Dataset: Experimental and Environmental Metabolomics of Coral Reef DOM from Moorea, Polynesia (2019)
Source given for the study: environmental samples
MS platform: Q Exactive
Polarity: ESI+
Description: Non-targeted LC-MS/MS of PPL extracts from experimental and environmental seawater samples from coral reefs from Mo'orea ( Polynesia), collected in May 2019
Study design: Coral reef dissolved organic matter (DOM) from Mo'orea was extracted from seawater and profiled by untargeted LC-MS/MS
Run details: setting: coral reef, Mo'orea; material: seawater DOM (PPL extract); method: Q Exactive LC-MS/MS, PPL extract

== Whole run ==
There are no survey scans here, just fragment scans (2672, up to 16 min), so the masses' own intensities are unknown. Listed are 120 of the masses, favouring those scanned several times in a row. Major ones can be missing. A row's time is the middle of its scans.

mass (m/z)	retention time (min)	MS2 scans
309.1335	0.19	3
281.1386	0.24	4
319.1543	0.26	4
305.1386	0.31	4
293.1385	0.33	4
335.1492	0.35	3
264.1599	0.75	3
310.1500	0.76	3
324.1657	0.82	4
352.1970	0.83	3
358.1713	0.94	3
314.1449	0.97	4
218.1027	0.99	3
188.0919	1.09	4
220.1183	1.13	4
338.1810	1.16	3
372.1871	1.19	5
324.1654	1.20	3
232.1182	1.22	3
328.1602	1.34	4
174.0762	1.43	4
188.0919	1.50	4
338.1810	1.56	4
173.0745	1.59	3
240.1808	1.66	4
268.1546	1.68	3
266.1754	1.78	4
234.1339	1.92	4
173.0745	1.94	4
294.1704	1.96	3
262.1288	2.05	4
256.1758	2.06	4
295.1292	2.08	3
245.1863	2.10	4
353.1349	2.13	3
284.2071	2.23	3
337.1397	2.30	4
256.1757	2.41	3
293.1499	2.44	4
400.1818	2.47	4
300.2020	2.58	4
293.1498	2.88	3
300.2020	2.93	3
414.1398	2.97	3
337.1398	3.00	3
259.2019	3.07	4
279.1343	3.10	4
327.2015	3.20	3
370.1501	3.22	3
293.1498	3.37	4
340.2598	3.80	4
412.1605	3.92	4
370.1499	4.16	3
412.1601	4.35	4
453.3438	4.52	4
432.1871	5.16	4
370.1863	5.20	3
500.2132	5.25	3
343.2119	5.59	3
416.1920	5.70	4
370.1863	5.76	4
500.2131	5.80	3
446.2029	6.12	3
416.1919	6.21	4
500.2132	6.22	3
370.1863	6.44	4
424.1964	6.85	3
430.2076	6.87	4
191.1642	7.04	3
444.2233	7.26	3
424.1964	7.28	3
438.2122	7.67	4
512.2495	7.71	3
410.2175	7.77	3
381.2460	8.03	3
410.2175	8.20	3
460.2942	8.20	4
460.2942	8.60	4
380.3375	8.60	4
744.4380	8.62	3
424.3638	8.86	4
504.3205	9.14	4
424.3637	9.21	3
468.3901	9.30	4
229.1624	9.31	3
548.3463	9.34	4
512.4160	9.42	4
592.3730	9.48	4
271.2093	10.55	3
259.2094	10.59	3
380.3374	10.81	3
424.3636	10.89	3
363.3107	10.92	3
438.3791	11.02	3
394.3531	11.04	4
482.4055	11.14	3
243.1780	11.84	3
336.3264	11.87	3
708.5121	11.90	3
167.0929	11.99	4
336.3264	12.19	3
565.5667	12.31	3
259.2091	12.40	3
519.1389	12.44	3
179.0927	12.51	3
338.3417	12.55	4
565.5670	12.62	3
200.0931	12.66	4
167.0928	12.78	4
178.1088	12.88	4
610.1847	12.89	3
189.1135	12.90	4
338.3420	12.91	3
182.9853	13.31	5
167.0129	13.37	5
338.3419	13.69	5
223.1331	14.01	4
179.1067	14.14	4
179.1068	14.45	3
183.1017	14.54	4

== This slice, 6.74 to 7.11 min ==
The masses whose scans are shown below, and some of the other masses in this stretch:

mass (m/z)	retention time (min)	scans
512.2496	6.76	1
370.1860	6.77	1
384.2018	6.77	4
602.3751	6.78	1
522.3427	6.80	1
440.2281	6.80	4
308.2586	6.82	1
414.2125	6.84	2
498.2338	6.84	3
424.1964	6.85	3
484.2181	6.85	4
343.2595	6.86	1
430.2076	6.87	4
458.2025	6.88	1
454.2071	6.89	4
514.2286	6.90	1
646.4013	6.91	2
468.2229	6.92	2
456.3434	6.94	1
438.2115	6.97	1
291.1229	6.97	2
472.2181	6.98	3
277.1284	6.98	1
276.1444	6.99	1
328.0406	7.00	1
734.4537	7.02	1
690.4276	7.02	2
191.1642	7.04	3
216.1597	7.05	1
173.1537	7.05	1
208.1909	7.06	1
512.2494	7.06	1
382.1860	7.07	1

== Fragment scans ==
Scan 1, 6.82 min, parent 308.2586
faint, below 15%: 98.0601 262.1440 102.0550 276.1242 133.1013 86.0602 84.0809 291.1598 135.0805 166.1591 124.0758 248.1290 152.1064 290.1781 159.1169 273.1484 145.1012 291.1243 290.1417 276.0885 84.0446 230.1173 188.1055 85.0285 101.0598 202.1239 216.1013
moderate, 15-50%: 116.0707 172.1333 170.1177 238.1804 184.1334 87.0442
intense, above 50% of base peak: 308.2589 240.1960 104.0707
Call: Composition C19H34NO2+; not identified further. Confidence 1.00.
Peak formulas, by exact mass:
  84.0809 = C5H10N+
  86.0602 = C4H8NO+
  87.0442 = C4H7O2+
  98.0601 = C5H8NO+
  102.0550 = C4H8NO2+
  104.0707 = C4H10NO2+
  116.0707 = C5H10NO2+
  124.0758 = C7H10NO+
  133.1013 = C10H13+
  135.0805 = C9H11O+
  152.1064 = C9H14NO+
  159.1169 = C12H15+
  166.1591 = C11H20N+
  170.1177 = C9H16NO2+
  172.1333 = C9H18NO2+
  184.1334 = C10H18NO2+
  238.1804 = C14H24NO2+ (C5H10 lost)
  240.1960 = C14H26NO2+ (C5H8 lost)
  308.2589 = C19H34NO2+ precursor

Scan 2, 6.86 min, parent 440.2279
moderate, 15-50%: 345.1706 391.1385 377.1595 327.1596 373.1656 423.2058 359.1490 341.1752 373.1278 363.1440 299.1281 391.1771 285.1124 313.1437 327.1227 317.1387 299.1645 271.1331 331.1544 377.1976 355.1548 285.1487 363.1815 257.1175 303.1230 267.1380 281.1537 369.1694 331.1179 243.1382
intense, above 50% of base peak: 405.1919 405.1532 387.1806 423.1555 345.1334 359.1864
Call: C22H34NO8+; most likely C22H30O8 as [M+NH4]+. No structure assigned. Confidence 0.92.
Peak formulas, by exact mass:
  243.1382 = C16H19O2+
  281.1537 = C19H21O2+
  299.1645 = C19H23O3+
  313.1437 = C19H21O4+
  327.1227 = C19H19O5+
  327.1596 = C20H23O4+
  331.1544 = C19H23O5+
  341.1752 = C21H25O4+
  345.1334 = C19H21O6+
  345.1706 = C20H25O5+
  355.1548 = C21H23O5+
  359.1490 = C20H23O6+
  359.1864 = C21H27O5+
  363.1440 = C19H23O7+
  363.1815 = C20H27O6+ (C2H7NO2 lost)
  369.1694 = C22H25O5+
  373.1656 = C21H25O6+
  377.1595 = C20H25O7+
  387.1806 = C22H27O6+ (2 H2O + NH3 lost)
  405.1919 = C22H29O7+ (H2O + NH3 lost)

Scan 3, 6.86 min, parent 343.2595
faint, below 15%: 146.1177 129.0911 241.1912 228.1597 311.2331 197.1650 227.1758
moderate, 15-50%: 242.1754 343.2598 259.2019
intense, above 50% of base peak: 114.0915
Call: C18H35N2O4+; most likely C18H34N2O4 as [M+H]+. No structure assigned. Confidence 1.00. Class: Fatty Acyls.
Peak formulas, by exact mass:
  114.0915 = C6H12NO+
  129.0911 = C7H13O2+
  146.1177 = C7H16NO2+
  228.1597 = C12H22NO3+
  241.1912 = C13H25N2O2+
  242.1754 = C13H24NO3+
  259.2019 = C13H27N2O3+ (C5H8O lost)
  343.2598 = C18H35N2O4+ precursor

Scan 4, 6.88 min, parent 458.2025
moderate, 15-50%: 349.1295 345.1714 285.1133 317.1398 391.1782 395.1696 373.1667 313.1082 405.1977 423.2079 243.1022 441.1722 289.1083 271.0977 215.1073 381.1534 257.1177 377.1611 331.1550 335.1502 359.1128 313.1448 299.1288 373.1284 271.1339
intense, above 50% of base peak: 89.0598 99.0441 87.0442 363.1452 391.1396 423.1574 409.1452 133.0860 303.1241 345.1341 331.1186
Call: C21H32NO10+; most likely C21H28O10 as [M+NH4]+. No structure assigned. Confidence 0.94.
Peak formulas, by exact mass:
  87.0442 = C4H7O2+
  89.0598 = C4H9O2+
  99.0441 = C5H7O2+
  133.0860 = C6H13O3+
  215.1073 = C14H15O2+
  243.1022 = C15H15O3+
  299.1288 = C18H19O4+
  313.1082 = C18H17O5+
  313.1448 = C19H21O4+
  331.1186 = C18H19O6+
  331.1550 = C19H23O5+
  335.1502 = C18H23O6+
  345.1341 = C19H21O6+
  349.1295 = C18H21O7+
  359.1128 = C19H19O7+
  363.1452 = C19H23O7+
  373.1284 = C20H21O7+
  377.1611 = C20H25O7+
  391.1396 = C20H23O8+
  395.1696 = C20H27O8+ (CH5NO2 lost)

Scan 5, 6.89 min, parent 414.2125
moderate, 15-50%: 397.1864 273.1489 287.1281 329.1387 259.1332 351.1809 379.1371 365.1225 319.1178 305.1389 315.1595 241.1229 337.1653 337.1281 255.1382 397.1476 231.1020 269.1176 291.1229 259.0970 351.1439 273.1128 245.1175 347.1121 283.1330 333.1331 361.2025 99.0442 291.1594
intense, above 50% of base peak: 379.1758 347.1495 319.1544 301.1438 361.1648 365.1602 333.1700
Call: C20H32NO8+; most likely C20H28O8 as [M+NH4]+. No structure assigned. Confidence 0.99.
Peak formulas, by exact mass:
  99.0442 = C5H7O2+
  255.1382 = C17H19O2+
  269.1176 = C17H17O3+
  273.1489 = C17H21O3+
  283.1330 = C18H19O3+
  287.1281 = C17H19O4+
  291.1594 = C17H23O4+
  301.1438 = C18H21O4+
  305.1389 = C17H21O5+
  315.1595 = C19H23O4+
  319.1178 = C17H19O6+
  319.1544 = C18H23O5+
  329.1387 = C19H21O5+
  333.1331 = C18H21O6+
  333.1700 = C19H25O5+
  337.1281 = C17H21O7+
  337.1653 = C18H25O6+ (C2H7NO2 lost)
  347.1495 = C19H23O6+
  351.1439 = C18H23O7+
  351.1809 = C19H27O6+ (CH5NO2 lost)
  361.1648 = C20H25O6+ (2 H2O + NH3 lost)
  365.1602 = C19H25O7+
  379.1758 = C20H27O7+ (H2O + NH3 lost)
  397.1864 = C20H29O8+ (NH3 lost)

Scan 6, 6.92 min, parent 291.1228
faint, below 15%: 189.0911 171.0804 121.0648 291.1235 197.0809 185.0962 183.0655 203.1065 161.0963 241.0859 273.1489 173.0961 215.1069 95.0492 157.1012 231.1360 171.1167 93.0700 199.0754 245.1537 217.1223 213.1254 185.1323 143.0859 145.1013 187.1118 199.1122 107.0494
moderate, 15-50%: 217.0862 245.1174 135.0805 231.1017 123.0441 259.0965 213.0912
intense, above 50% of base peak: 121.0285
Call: Composition C16H19O5+; not identified further. Confidence 0.99.
Peak formulas, by exact mass:
  95.0492 = C6H7O+
  121.0285 = C7H5O2+
  121.0648 = C8H9O+
  123.0441 = C7H7O2+
  135.0805 = C9H11O+
  161.0963 = C11H13O+
  171.0804 = C12H11O+
  173.0961 = C12H13O+
  183.0655 = C9H11O4+
  185.0962 = C13H13O+
  189.0911 = C12H13O2+
  197.0809 = C10H13O4+ (C6H6O lost)
  203.1065 = C13H15O2+ (C3H4O3 lost)
  213.0912 = C14H13O2+ (C2H6O3 lost)
  215.1069 = C14H15O2+ (C2H4O3 lost)
  217.0862 = C13H13O3+ (C3H6O2 lost)
  231.1017 = C14H15O3+ (C2H4O2 lost)
  241.0859 = C15H13O3+
  245.1174 = C15H17O3+ (CH2O2 lost)
  259.0965 = C15H15O4+ (CH4O lost)
  291.1235 = C16H19O5+ precursor

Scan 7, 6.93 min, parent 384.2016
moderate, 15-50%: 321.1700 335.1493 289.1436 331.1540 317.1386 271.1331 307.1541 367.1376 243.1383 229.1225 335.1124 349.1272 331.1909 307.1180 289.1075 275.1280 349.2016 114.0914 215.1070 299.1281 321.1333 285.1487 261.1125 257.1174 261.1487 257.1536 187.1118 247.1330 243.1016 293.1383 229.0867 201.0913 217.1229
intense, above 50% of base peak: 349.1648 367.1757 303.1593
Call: Composition C19H30NO7+; not identified further. Confidence 1.00.
Peak formulas, by exact mass:
  187.1118 = C13H15O+
  201.0913 = C13H13O2+
  217.1229 = C14H17O2+
  243.1383 = C16H19O2+
  247.1330 = C15H19O3+
  257.1174 = C16H17O3+
  257.1536 = C17H21O2+
  261.1487 = C16H21O3+
  271.1331 = C17H19O3+
  275.1280 = C16H19O4+
  285.1487 = C18H21O3+
  289.1075 = C16H17O5+
  289.1436 = C17H21O4+
  293.1383 = C16H21O5+ (C3H9NO2 lost)
  299.1281 = C18H19O4+
  303.1593 = C18H23O4+
  307.1180 = C16H19O6+
  307.1541 = C17H23O5+ (C2H7NO2 lost)
  317.1386 = C18H21O5+
  321.1333 = C17H21O6+
  321.1700 = C18H25O5+ (CH5NO2 lost)
  331.1540 = C19H23O5+ (2 H2O + NH3 lost)
  335.1493 = C18H23O6+
  349.1648 = C19H25O6+ (H2O + NH3 lost)
  367.1757 = C19H27O7+ (NH3 lost)

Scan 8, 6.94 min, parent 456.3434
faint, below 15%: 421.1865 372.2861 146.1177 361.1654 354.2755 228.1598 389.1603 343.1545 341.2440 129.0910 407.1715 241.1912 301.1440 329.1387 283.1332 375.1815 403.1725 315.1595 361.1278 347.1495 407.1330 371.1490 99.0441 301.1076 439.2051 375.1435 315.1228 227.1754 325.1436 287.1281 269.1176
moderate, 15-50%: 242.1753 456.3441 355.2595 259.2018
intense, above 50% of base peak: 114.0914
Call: C24H46N3O5+; most likely C24H45N3O5 as [M+H]+. No structure assigned. Confidence 0.95. Class: Fatty Acyls.
Peak formulas, by exact mass:
  99.0441 = C5H7O2+
  114.0914 = C6H12NO+
  129.0910 = C7H13O2+
  146.1177 = C7H16NO2+
  227.1754 = C12H23N2O2+
  228.1598 = C12H22NO3+
  241.1912 = C13H25N2O2+
  242.1753 = C13H24NO3+
  259.2018 = C13H27N2O3+
  341.2440 = C18H33N2O4+
  354.2755 = C19H36N3O3+
  355.2595 = C19H35N2O4+
  372.2861 = C19H38N3O4+ (C5H8O lost)
  456.3441 = C24H46N3O5+ precursor

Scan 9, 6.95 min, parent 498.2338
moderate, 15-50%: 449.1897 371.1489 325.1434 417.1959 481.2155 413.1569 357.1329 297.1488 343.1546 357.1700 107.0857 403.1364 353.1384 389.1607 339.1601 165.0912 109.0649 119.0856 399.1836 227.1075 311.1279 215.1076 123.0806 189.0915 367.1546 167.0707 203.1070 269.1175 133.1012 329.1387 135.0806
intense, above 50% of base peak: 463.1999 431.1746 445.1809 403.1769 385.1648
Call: C24H36NO10+; most likely C24H32O10 as [M+NH4]+. No structure assigned. Confidence 0.96.
Peak formulas, by exact mass:
  107.0857 = C8H11+
  109.0649 = C7H9O+
  119.0856 = C9H11+
  123.0806 = C8H11O+
  133.1012 = C10H13+
  135.0806 = C9H11O+
  165.0912 = C10H13O2+
  167.0707 = C9H11O3+
  189.0915 = C12H13O2+
  203.1070 = C13H15O2+
  215.1076 = C14H15O2+
  227.1075 = C15H15O2+
  269.1175 = C17H17O3+
  339.1601 = C21H23O4+
  353.1384 = C21H21O5+
  357.1700 = C21H25O5+
  367.1546 = C22H23O5+
  371.1489 = C21H23O6+
  385.1648 = C22H25O6+
  389.1607 = C21H25O7+

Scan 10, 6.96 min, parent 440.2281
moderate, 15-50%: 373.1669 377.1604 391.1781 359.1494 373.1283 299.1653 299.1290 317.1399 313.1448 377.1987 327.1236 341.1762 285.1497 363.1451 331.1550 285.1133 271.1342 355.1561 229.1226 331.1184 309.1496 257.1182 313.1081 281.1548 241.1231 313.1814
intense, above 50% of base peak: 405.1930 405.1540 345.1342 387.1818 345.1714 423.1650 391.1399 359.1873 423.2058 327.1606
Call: C22H34NO8+; most likely C22H30O8 as [M+NH4]+. No structure assigned.

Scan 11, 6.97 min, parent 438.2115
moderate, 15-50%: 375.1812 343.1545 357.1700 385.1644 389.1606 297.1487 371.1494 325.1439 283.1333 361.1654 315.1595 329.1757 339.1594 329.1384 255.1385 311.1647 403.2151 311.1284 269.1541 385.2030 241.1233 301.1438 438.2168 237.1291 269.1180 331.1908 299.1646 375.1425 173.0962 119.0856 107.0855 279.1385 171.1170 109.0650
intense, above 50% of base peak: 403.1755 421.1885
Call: C22H32NO8+; most likely C22H28O8 as [M+NH4]+. No structure assigned. Confidence 0.98. Class: Prenol lipids.
Peak formulas, by exact mass:
  107.0855 = C8H11+
  109.0650 = C7H9O+
  119.0856 = C9H11+
  171.1170 = C13H15+
  173.0962 = C12H13O+
  241.1233 = C16H17O2+
  255.1385 = C17H19O2+
  269.1541 = C18H21O2+
  279.1385 = C19H19O2+
  297.1487 = C19H21O3+
  299.1646 = C19H23O3+
  301.1438 = C18H21O4+
  311.1284 = C19H19O4+
  311.1647 = C20H23O3+
  315.1595 = C19H23O4+
  325.1439 = C20H21O4+
  329.1384 = C19H21O5+
  329.1757 = C20H25O4+
  331.1908 = C20H27O4+
  339.1594 = C21H23O4+
  343.1545 = C20H23O5+
  357.1700 = C21H25O5+
  361.1654 = C20H25O6+ (C2H7NO2 lost)
  371.1494 = C21H23O6+
  375.1812 = C21H27O6+ (CH5NO2 lost)
  385.1644 = C22H25O6+ (2 H2O + NH3 lost)
  389.1606 = C21H25O7+
  403.1755 = C22H27O7+ (H2O + NH3 lost)
  438.2168 = C22H32NO8+ precursor

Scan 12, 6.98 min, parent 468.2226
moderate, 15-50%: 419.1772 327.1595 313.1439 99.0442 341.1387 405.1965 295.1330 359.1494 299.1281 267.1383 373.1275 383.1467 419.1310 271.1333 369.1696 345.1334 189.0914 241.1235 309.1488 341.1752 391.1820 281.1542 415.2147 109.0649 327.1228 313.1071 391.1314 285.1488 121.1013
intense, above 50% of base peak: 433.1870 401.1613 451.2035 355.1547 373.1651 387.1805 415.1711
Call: C23H34NO9+; most likely C23H30O9 as [M+NH4]+. No structure assigned. Confidence 0.95.
Peak formulas, by exact mass:
  99.0442 = C5H7O2+
  109.0649 = C7H9O+
  121.1013 = C9H13+
  189.0914 = C12H13O2+
  241.1235 = C16H17O2+
  271.1333 = C17H19O3+
  285.1488 = C18H21O3+
  309.1488 = C20H21O3+
  327.1595 = C20H23O4+
  341.1387 = C20H21O5+
  341.1752 = C21H25O4+
  355.1547 = C21H23O5+
  359.1494 = C20H23O6+
  369.1696 = C22H25O5+
  373.1651 = C21H25O6+
  387.1805 = C22H27O6+
  433.1870 = C23H29O8+ (H2O + NH3 lost)

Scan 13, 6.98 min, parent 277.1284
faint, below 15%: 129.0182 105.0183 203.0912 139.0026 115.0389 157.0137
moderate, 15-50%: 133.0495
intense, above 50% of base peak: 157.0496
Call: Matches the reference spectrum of Triethyl citrate. Formula C12H20O7, ion [M+H]+, structure CCOC(=O)CC(O)(CC(=O)OCC)C(=O)OCC.
Peak formulas, by exact mass:
  105.0183 = C3H5O4+
  115.0389 = C5H7O3+
  129.0182 = C5H5O4+
  133.0495 = C5H9O4+
  157.0496 = C7H9O4+
  203.0912 = C9H15O5+ (C3H6O2 lost)

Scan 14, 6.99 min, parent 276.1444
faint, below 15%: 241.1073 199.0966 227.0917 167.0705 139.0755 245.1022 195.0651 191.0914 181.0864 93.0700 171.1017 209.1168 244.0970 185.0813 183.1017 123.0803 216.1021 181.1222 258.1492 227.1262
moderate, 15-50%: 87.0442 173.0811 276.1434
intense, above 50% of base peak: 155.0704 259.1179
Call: Composition C12H22NO6+; not identified further. Confidence 1.00.
Peak formulas, by exact mass:
  87.0442 = C4H7O2+
  139.0755 = C8H11O2+
  155.0704 = C8H11O3+
  167.0705 = C9H11O3+
  173.0811 = C8H13O4+
  199.0966 = C10H15O4+ (C2H7NO2 lost)
  227.0917 = C11H15O5+
  241.1073 = C12H17O5+ (H2O + NH3 lost)
  245.1022 = C11H17O6+ (CH5N lost)
  259.1179 = C12H19O6+ (NH3 lost)
  276.1434 = C12H22NO6+ precursor

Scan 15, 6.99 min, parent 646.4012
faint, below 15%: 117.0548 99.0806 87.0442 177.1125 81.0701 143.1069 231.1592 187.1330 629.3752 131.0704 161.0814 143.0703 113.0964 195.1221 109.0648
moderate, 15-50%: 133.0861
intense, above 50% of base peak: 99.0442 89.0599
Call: C29H60NO14+; most likely C29H56O14 as [M+NH4]+. No structure assigned. Confidence 0.98. Class: Carboxylic acids and derivatives.
Peak formulas, by exact mass:
  81.0701 = C6H9+
  87.0442 = C4H7O2+
  89.0599 = C4H9O2+
  99.0442 = C5H7O2+
  99.0806 = C6H11O+
  117.0548 = C5H9O3+
  133.0861 = C6H13O3+
  143.1069 = C8H15O2+
  177.1125 = C8H17O4+
  231.1592 = C12H23O4+
Chance of each structure for C29H56O14 [M+NH4]+:
  C#CCOCCOCCOCCOCCOCCOCCOCCOCCOCCOCCOCCOCCOCCO, p=21%
  other, p=79%

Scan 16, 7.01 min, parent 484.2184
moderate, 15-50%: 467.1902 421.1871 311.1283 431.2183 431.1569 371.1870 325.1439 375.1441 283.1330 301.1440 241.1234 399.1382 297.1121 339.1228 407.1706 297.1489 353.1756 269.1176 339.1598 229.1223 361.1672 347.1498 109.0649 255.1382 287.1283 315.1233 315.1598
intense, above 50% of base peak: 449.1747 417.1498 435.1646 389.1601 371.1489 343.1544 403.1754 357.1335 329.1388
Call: C23H34NO10+; most likely C23H30O10 as [M+NH4]+. No structure assigned. Confidence 0.92.
Peak formulas, by exact mass:
  109.0649 = C7H9O+
  229.1223 = C15H17O2+
  241.1234 = C16H17O2+
  255.1382 = C17H19O2+
  287.1283 = C17H19O4+
  301.1440 = C18H21O4+
  315.1598 = C19H23O4+
  325.1439 = C20H21O4+
  339.1228 = C20H19O5+
  339.1598 = C21H23O4+
  343.1544 = C20H23O5+
  347.1498 = C19H23O6+
  353.1756 = C22H25O4+
  357.1335 = C20H21O6+
  371.1489 = C21H23O6+
  375.1441 = C20H23O7+
  389.1601 = C21H25O7+
  403.1754 = C22H27O7+
  407.1706 = C21H27O8+ (C2H7NO2 lost)
  421.1871 = C22H29O8+ (CH5NO2 lost)
  435.1646 = C22H27O9+

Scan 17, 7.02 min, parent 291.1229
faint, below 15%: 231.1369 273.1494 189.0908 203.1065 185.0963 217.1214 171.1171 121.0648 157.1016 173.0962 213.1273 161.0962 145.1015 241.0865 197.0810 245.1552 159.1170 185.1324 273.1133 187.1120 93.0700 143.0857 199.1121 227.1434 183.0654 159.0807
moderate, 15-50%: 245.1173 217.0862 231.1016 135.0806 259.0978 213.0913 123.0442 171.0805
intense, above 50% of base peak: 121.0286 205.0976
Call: C16H19O5+; most likely C16H18O5 as [M+H]+. No structure assigned. Confidence 0.84.
Peak formulas, by exact mass:
  93.0700 = C7H9+
  121.0286 = C7H5O2+
  121.0648 = C8H9O+
  123.0442 = C7H7O2+
  135.0806 = C9H11O+
  143.0857 = C11H11+
  145.1015 = C11H13+
  157.1016 = C12H13+
  159.0807 = C11H11O+
  159.1170 = C12H15+
  161.0962 = C11H13O+
  171.0805 = C12H11O+
  171.1171 = C13H15+
  173.0962 = C12H13O+
  183.0654 = C9H11O4+
  185.0963 = C13H13O+
  185.1324 = C14H17+
  187.1120 = C13H15O+
  189.0908 = C12H13O2+
  197.0810 = C10H13O4+ (C6H6O lost)
  199.1121 = C14H15O+ (C2H4O4 lost)
  203.1065 = C13H15O2+ (C3H4O3 lost)
  213.0913 = C14H13O2+ (C2H6O3 lost)
  213.1273 = C15H17O+ (CH2O4 lost)
  217.0862 = C13H13O3+ (C3H6O2 lost)
  231.1016 = C14H15O3+ (C2H4O2 lost)
  241.0865 = C15H13O3+
  245.1173 = C15H17O3+ (CH2O2 lost)
  259.0978 = C15H15O4+ (CH4O lost)
  273.1133 = C16H17O4+ (H2O lost)

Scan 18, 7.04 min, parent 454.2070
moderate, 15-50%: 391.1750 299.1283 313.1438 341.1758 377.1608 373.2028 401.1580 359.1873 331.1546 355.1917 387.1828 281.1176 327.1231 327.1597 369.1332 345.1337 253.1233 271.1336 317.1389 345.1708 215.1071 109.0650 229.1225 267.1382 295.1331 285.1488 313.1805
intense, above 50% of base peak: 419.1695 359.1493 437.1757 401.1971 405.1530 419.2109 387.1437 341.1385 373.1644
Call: C22H32NO9+; most likely C22H28O9 as [M+NH4]+. No structure assigned. Confidence 0.98.
Peak formulas, by exact mass:
  109.0650 = C7H9O+
  215.1071 = C14H15O2+
  229.1225 = C15H17O2+
  271.1336 = C17H19O3+
  285.1488 = C18H21O3+
  295.1331 = C19H19O3+
  313.1438 = C19H21O4+
  313.1805 = C20H25O3+
  317.1389 = C18H21O5+
  327.1231 = C19H19O5+
  327.1597 = C20H23O4+
  331.1546 = C19H23O5+
  341.1385 = C20H21O5+
  341.1758 = C21H25O4+
  345.1337 = C19H21O6+
  345.1708 = C20H25O5+
  359.1493 = C20H23O6+
  369.1332 = C21H21O6+
  373.1644 = C21H25O6+
  377.1608 = C20H25O7+ (C2H7NO2 lost)
  387.1437 = C21H23O7+
  391.1750 = C21H27O7+ (CH5NO2 lost)
  419.1695 = C22H27O8+ (H2O + NH3 lost)

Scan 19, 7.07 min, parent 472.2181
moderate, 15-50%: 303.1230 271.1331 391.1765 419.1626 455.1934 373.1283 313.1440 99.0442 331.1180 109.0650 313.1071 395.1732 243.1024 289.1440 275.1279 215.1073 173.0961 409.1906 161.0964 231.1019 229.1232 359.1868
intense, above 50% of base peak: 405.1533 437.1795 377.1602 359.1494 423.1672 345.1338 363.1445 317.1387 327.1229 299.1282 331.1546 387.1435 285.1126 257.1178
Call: C22H34NO10+; most likely C22H30O10 as [M+NH4]+. No structure assigned. Confidence 0.93.
Peak formulas, by exact mass:
  99.0442 = C5H7O2+
  109.0650 = C7H9O+
  161.0964 = C11H13O+
  173.0961 = C12H13O+
  215.1073 = C14H15O2+
  229.1232 = C15H17O2+
  231.1019 = C14H15O3+
  243.1024 = C15H15O3+
  257.1178 = C16H17O3+
  275.1279 = C16H19O4+
  289.1440 = C17H21O4+
  313.1440 = C19H21O4+
  327.1229 = C19H19O5+
  331.1546 = C19H23O5+
  345.1338 = C19H21O6+
  359.1494 = C20H23O6+
  359.1868 = C21H27O5+
  363.1445 = C19H23O7+
  373.1283 = C20H21O7+
  377.1602 = C20H25O7+
  387.1435 = C21H23O7+
  391.1765 = C21H27O7+

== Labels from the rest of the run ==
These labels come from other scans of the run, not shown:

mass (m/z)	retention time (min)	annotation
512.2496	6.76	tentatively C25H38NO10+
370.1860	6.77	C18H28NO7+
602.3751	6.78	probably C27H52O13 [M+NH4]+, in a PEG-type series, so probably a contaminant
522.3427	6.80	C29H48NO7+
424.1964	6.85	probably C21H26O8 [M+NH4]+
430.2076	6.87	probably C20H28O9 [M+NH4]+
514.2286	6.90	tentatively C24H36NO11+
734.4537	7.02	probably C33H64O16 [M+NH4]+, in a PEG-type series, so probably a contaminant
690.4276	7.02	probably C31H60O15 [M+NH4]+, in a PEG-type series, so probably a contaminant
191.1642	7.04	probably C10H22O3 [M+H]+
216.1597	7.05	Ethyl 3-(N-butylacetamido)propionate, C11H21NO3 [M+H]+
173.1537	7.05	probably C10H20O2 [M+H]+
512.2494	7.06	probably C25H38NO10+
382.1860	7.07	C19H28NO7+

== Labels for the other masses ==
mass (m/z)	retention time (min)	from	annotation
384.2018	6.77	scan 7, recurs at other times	C19H30NO7+ (perhaps background, or a peak's tail)
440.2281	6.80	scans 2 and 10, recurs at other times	probably C22H30O8 [M+NH4]+ (perhaps background, or a peak's tail)
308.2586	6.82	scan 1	C19H34NO2+
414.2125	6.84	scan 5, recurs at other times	probably C20H28O8 [M+NH4]+ (perhaps background, or a peak's tail)
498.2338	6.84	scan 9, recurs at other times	probably C24H32O10 [M+NH4]+ (perhaps background, or a peak's tail)
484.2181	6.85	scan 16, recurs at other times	probably C23H30O10 [M+NH4]+ (perhaps background, or a peak's tail)
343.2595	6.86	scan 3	probably C18H34N2O4 [M+H]+
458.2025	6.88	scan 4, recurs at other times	probably C21H28O10 [M+NH4]+ (perhaps background, or a peak's tail)
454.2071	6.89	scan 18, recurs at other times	probably C22H28O9 [M+NH4]+ (perhaps background, or a peak's tail)
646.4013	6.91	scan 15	probably C29H56O14 [M+NH4]+, in a PEG-type series, so probably a contaminant
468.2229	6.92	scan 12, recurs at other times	probably C23H30O9 [M+NH4]+ (perhaps background, or a peak's tail)
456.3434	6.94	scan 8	probably C24H45N3O5 [M+H]+
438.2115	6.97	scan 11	probably C22H28O8 [M+NH4]+
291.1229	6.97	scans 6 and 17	probably C16H18O5 [M+H]+
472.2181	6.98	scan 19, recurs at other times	probably C22H30O10 [M+NH4]+ (perhaps background, or a peak's tail)
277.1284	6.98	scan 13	putatively Triethyl citrate, C12H20O7 [M+H]+, usually a lab contaminant
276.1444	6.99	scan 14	C12H22NO6+
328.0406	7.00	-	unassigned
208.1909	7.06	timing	probably [M+NH4]+ of the molecule that gives 191.1642 (C10H22O3)

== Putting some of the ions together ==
- At 7.04 min, 2 masses probably come from one molecule, C10H22O3: 191.1642 [M+H]+ and 208.1909 [M+NH4]+.